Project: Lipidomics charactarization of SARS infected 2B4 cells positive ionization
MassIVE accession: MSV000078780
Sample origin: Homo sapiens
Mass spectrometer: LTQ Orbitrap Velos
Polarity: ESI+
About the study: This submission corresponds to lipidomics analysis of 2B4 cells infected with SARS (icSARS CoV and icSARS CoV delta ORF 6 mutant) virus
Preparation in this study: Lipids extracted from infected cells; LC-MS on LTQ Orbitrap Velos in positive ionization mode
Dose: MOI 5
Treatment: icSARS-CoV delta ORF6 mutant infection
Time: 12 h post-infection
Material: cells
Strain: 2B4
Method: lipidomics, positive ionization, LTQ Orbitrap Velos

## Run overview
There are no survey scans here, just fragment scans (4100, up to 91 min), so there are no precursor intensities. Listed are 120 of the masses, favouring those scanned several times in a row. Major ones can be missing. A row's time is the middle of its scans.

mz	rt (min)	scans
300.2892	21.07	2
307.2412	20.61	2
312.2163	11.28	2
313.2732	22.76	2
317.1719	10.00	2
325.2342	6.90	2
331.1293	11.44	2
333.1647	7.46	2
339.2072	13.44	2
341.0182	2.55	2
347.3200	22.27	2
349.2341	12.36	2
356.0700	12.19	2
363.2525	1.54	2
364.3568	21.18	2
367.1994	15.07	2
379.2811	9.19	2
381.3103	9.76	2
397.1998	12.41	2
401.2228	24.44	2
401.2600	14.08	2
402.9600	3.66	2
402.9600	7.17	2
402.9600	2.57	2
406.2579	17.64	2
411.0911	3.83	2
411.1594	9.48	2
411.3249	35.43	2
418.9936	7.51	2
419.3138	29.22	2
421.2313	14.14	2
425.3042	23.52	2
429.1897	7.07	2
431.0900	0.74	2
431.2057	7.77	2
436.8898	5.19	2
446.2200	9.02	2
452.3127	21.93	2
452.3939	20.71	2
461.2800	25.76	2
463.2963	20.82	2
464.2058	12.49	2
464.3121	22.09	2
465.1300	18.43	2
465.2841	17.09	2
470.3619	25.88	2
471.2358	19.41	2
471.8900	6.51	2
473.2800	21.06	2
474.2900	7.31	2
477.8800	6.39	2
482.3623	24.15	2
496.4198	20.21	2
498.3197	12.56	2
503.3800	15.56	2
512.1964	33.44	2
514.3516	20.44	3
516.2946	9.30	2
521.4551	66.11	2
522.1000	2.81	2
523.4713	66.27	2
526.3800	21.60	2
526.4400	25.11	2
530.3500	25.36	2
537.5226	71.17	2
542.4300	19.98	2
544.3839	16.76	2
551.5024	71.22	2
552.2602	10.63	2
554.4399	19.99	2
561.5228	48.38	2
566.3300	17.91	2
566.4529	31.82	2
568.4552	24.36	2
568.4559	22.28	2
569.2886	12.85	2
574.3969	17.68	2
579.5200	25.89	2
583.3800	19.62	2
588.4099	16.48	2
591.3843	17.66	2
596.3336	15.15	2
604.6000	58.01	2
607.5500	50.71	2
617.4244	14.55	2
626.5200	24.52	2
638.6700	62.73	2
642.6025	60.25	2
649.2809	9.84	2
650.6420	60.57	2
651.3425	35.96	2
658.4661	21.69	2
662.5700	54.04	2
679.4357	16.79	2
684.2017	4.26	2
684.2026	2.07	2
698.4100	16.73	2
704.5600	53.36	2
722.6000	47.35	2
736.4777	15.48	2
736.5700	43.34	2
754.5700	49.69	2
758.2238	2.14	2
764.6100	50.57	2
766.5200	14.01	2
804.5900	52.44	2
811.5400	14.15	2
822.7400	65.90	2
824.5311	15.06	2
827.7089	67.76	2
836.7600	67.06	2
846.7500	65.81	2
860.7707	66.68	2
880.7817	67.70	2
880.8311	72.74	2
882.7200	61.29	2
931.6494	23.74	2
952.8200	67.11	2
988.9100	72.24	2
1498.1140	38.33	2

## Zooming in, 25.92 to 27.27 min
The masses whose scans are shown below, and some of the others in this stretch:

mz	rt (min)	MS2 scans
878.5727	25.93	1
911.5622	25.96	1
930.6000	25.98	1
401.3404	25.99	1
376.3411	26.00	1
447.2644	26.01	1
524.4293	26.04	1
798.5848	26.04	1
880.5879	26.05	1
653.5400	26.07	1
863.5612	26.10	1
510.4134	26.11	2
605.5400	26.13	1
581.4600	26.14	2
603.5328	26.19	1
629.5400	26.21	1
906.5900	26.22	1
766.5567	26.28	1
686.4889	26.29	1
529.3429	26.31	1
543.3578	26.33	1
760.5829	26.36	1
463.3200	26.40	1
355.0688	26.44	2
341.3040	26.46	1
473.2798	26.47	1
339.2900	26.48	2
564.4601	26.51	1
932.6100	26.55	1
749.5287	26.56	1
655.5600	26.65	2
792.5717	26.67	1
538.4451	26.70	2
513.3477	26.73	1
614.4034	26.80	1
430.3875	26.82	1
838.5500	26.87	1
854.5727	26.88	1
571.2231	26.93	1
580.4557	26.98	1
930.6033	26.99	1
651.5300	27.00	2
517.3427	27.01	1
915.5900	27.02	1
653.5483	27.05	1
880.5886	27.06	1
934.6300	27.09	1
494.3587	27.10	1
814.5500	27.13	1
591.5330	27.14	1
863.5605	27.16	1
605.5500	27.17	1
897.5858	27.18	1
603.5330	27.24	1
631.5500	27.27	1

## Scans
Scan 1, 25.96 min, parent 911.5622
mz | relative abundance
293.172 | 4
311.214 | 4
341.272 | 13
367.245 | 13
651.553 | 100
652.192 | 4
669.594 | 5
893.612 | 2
Tentatively the lipid PI 40:6 (C49H83O13P, [M+H]+). This scan alone may not settle the call. (p = 0.67).
Peaks:
- 651.553 C40H75O6+

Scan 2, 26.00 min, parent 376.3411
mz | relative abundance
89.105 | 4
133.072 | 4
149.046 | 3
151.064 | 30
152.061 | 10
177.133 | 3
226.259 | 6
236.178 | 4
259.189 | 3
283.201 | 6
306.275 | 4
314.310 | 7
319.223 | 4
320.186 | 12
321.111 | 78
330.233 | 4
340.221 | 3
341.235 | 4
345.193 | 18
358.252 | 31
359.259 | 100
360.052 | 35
Tentative composition C21H46NO4+. This scan alone may not settle the call. Some main peaks are unassigned, so the spectrum may be mixed.

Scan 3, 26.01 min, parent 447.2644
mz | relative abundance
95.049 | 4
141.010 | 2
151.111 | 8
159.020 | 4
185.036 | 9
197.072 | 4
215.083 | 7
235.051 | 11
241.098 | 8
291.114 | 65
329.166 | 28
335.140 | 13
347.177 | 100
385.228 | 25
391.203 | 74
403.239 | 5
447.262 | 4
Tentative composition C26H40O4P+. (p = 0.56).
Peaks:
- 95.049 C6H7O+
- 151.111 C10H15O+
- 159.020 C6H8O3P+
- 185.036 C8H10O3P+
- 215.083 C10H16O3P+
- 235.051 C12H12O3P+
- 241.098 C12H18O3P+
- 291.114 C16H20O3P+
- 335.140 C18H24O4P+
- 347.177 C20H28O3P+
- 391.203 C22H32O4P+ (C4H8 lost)
- 403.239 C24H36O3P+ (C2H4O lost)
- 447.262 C26H40O4P+ (precursor)

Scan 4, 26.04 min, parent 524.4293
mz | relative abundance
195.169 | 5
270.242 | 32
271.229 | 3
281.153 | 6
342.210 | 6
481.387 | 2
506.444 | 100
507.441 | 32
Ion formula C31H58NO5+; adduct and structure open. This scan alone may not settle the call.

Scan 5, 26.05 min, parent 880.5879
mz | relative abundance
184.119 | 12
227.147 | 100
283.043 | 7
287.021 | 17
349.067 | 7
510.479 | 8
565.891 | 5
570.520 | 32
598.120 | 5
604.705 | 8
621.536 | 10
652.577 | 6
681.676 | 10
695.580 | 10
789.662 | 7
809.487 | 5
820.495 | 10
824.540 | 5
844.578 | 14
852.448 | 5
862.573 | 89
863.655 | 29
Tentative composition C45H87NO13P+. This scan alone may not settle the call.

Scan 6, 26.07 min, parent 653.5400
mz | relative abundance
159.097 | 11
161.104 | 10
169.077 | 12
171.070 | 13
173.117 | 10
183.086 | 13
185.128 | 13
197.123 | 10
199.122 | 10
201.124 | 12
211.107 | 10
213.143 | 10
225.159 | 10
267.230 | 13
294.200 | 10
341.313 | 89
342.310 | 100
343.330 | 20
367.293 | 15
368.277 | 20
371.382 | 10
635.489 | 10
Tentative composition C43H71O4+. What was isolated is the M+2 isotope of that ion.

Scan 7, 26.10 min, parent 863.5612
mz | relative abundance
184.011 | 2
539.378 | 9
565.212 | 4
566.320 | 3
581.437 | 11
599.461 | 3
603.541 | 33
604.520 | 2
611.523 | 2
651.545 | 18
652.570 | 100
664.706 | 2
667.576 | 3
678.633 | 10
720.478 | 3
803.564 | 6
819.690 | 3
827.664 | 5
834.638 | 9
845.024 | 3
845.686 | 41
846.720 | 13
Tentatively the lipid PI 36:2 (C45H83O13P, [M+H]+). (p = 0.58).
Peaks:
- 539.378 C27H55O10+
- 651.545 C40H76O4P+

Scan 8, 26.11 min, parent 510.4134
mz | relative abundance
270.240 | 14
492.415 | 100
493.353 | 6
Tentative composition C30H56NO5+. This scan alone may not settle the call. Some main peaks are unassigned, so the spectrum may be mixed.

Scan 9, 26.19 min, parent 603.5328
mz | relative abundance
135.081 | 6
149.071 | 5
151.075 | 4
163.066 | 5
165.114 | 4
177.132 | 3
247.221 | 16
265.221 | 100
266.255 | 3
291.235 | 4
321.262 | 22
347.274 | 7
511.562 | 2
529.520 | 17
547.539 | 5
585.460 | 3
Tentative composition C39H71O4+. This scan alone may not settle the call. Some main peaks are unassigned, so the spectrum may be mixed.

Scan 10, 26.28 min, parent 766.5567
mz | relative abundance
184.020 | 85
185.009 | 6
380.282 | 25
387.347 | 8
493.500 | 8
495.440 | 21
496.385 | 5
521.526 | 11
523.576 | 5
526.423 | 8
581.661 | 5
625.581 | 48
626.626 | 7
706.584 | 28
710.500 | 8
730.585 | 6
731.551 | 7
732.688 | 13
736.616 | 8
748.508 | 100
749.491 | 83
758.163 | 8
Tentative composition C40H81NO10P+.

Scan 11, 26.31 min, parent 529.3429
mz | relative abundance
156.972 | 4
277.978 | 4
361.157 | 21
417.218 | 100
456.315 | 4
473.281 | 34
Tentative composition C32H50O4P+. (p = 0.52).
Peaks:
- 361.157 C20H26O4P+
- 417.218 C24H34O4P+
- 473.281 C28H42O4P+ (C4H8 lost)

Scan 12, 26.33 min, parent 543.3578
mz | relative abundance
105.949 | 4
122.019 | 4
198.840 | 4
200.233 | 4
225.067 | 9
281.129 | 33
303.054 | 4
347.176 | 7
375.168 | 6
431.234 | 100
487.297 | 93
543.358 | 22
Ion C33H52O4P+, likely [M+H]+ of C33H51O4P; structure open. (p = 0.89).
Peaks:
- 225.067 C11H14O3P+
- 281.129 C15H22O3P+
- 347.176 C20H28O3P+
- 431.234 C25H36O4P+
- 487.297 C29H44O4P+ (C4H8 lost)
- 543.358 C33H52O4P+ (precursor)

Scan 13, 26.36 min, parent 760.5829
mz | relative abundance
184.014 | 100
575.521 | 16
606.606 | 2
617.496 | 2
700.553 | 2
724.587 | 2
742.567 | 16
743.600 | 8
Ion formula C42H83NO8P+; adduct and structure open. (p = 0.96) Class: Glycerophospholipids. This scan alone may not settle the call.

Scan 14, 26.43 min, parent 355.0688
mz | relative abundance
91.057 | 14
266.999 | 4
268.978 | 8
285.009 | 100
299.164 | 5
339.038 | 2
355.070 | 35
Reads as siloxane background ion. (p = 0.95)

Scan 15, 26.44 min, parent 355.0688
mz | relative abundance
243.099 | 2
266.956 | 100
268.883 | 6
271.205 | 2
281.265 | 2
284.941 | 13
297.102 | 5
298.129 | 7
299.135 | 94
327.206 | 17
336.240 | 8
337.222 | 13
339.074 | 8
Reads as siloxane background ion. This scan alone may not settle the call. (p = 0.93)

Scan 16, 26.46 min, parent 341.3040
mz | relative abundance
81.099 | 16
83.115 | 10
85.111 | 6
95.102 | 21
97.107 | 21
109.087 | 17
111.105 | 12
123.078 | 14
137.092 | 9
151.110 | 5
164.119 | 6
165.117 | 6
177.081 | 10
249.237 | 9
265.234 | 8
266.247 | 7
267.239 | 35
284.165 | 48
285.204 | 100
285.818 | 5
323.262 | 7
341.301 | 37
Tentative composition C21H41O3+. This scan alone may not settle the call. Some main peaks are unassigned, so the spectrum may be mixed.

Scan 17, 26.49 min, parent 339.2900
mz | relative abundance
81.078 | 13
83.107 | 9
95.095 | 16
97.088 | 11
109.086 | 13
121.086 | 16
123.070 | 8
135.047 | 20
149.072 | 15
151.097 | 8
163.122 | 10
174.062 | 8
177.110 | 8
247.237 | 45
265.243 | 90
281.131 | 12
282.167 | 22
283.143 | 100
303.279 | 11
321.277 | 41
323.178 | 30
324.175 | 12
Tentative composition C21H39O3+. This scan alone may not settle the call. Some main peaks are unassigned, so the spectrum may be mixed.

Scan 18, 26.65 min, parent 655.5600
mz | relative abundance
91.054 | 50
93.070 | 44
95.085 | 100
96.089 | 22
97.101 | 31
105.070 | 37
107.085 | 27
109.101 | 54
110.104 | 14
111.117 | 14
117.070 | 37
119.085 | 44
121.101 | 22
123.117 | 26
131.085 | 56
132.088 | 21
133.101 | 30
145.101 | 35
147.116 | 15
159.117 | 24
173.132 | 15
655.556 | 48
Ranked ion formulas (unconfirmed): C38H75N2O6+ 0.48. Small ions: 173.132 C13H17+, 159.117 C12H15+, 147.116 C11H15+, 145.101 C11H13+, 133.101 C10H13+, 131.085 C10H11+, 123.117 C9H15+, 121.101 C9H13+, 119.085 C9H11+, 117.070 C9H9+, 111.117 C8H15+, 109.101 C8H13+, 107.085 C8H11+, 105.070 C8H9+, 97.101 C7H13+, 95.085 C7H11+, 93.070 C7H9+, 91.054 C7H7+. Often a marker: 91.054 (benzyl or tropylium); isomers are possible.

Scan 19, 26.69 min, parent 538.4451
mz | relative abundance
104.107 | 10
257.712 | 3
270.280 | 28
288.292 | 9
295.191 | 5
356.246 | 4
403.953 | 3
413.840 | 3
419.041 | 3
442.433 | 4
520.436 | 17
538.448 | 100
Tentative composition C32H60NO5+. (p = 0.88).
Peaks:
- 104.107 C5H14NO+
- 270.280 C17H36NO+
- 295.191 C17H27O4+
- 520.436 C32H58NO4+ (H2O lost)
- 538.448 C32H60NO5+ (precursor)

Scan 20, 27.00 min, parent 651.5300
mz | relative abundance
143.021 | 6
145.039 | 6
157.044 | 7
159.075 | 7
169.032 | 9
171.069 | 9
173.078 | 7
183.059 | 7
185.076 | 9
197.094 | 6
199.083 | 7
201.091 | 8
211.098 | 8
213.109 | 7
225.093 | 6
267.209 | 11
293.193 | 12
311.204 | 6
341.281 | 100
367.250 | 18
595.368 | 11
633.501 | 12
Ion formula C43H71O4+; adduct and structure open. This scan alone may not settle the call.

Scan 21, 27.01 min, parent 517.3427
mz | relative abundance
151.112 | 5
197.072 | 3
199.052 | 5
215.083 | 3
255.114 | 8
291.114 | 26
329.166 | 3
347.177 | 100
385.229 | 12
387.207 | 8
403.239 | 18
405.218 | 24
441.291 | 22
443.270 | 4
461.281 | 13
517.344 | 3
Tentative composition C31H50O4P+. (p = 0.55).
Peaks:
- 151.112 C10H15O+
- 199.052 C9H12O3P+
- 255.114 C13H20O3P+
- 291.114 C16H20O3P+
- 347.177 C20H28O3P+
- 387.207 C23H32O3P+
- 403.239 C24H36O3P+
- 405.218 C23H34O4P+
- 443.270 C27H40O3P+ (C4H10O lost)
- 461.281 C27H42O4P+ (C4H8 lost)
- 517.344 C31H50O4P+ (precursor)

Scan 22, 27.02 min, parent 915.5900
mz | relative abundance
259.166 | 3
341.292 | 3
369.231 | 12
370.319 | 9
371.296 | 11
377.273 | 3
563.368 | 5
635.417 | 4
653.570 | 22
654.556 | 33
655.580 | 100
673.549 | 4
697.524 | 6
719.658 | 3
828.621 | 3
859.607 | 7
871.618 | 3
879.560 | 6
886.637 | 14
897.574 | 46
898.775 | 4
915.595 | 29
Tentatively the lipid PI 40:4 (C49H87O13P, [M+H]+). This scan alone may not settle the call. (p = 0.69).
Peaks:
- 563.368 C29H56O8P+
- 635.417 C36H59O9+
- 653.570 C40H77O6+
- 654.556 C43H74O4+•
- 697.524 C40H73O9+
- 859.607 C47H88O11P+ (C2O2 lost)
- 915.595 C49H88O13P+ (precursor)

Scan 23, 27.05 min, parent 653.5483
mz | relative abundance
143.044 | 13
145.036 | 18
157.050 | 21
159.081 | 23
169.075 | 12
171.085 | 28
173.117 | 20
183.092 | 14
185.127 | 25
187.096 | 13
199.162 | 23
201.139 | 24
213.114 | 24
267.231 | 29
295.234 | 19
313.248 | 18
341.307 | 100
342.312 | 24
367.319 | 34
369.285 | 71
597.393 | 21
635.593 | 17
Ion formula C43H73O4+; adduct and structure open. This scan alone may not settle the call.

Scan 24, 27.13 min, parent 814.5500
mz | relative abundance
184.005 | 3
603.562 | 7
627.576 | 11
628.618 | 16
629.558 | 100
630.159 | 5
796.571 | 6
Tentative composition C42H82NNaO10P+. This ion alone may not settle the call. (p = 0.52)

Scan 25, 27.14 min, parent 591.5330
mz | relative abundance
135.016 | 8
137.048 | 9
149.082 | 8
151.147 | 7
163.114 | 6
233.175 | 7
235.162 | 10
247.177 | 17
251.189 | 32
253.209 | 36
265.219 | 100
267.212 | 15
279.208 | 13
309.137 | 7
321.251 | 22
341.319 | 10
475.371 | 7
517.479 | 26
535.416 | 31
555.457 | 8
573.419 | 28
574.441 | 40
Ion formula C38H71O4+; adduct and structure open. This scan alone may not settle the call.

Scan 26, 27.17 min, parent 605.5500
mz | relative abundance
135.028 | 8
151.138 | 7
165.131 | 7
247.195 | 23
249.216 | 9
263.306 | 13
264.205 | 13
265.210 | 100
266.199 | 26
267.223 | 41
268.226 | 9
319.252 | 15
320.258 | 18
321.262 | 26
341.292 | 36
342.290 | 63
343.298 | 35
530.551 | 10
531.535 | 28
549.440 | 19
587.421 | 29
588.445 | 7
Ion formula C39H73O4+; adduct and structure open. This scan alone may not settle the call.

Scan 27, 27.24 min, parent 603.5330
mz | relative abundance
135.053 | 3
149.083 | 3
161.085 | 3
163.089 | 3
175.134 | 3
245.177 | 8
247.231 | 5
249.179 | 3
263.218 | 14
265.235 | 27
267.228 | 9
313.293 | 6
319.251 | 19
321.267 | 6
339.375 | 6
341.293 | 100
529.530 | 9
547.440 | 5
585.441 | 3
Tentative composition C39H71O4+. This scan alone may not settle the call. Some main peaks are unassigned, so the spectrum may be mixed.

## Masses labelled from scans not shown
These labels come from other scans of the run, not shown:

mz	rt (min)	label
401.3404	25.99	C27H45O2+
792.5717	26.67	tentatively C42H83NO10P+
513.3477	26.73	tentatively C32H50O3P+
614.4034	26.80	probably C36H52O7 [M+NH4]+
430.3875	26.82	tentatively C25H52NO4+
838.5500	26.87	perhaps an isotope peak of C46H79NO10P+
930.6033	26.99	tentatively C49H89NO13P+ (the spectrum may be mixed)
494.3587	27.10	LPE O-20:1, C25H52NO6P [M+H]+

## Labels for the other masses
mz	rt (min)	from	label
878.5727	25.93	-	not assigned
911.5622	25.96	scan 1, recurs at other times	tentatively PI 40:6, C49H83O13P [M+H]+ (perhaps background, or a peak's tail)
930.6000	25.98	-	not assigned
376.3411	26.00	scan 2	tentatively C21H46NO4+ (the spectrum may be mixed)
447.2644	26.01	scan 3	tentatively C26H40O4P+
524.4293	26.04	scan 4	probably C31H58NO5+
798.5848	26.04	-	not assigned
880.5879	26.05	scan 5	tentatively C45H87NO13P+
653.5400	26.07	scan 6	perhaps an isotope peak of C43H71O4+
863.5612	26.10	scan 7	tentatively PI 36:2, C45H83O13P [M+H]+
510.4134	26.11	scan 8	tentatively C30H56NO5+ (the spectrum may be mixed)
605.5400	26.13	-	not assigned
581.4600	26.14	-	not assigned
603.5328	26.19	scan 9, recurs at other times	tentatively C39H71O4+ (the spectrum may be mixed) (perhaps background, or a peak's tail)
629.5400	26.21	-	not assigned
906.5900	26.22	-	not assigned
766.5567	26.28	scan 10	tentatively C40H81NO10P+
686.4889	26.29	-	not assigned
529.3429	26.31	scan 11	tentatively C32H50O4P+
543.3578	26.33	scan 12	probably C33H51O4P [M+H]+
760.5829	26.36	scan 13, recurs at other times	probably C42H83NO8P+ (perhaps background, or a peak's tail)
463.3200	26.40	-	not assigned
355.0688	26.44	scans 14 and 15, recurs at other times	probably a siloxane background ion (perhaps background, or a peak's tail)
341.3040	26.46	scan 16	tentatively C21H41O3+ (the spectrum may be mixed)
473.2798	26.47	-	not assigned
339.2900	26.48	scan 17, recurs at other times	tentatively C21H39O3+ (the spectrum may be mixed) (perhaps background, or a peak's tail)
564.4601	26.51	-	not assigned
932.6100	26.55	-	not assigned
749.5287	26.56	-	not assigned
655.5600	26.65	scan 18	not assigned
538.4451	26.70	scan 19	tentatively C32H60NO5+
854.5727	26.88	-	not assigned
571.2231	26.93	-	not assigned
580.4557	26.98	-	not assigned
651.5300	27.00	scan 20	probably C43H71O4+
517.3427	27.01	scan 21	tentatively C31H50O4P+
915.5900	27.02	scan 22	tentatively PI 40:4, C49H87O13P [M+H]+
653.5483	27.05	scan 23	probably C43H73O4+
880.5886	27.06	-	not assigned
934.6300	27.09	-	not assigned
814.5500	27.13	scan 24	tentatively C42H82NNaO10P+
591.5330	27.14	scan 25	probably C38H71O4+
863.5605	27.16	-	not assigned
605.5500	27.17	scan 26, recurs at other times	probably C39H73O4+ (perhaps background, or a peak's tail)
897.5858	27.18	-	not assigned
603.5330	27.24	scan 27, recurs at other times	tentatively C39H71O4+ (the spectrum may be mixed) (perhaps background, or a peak's tail)
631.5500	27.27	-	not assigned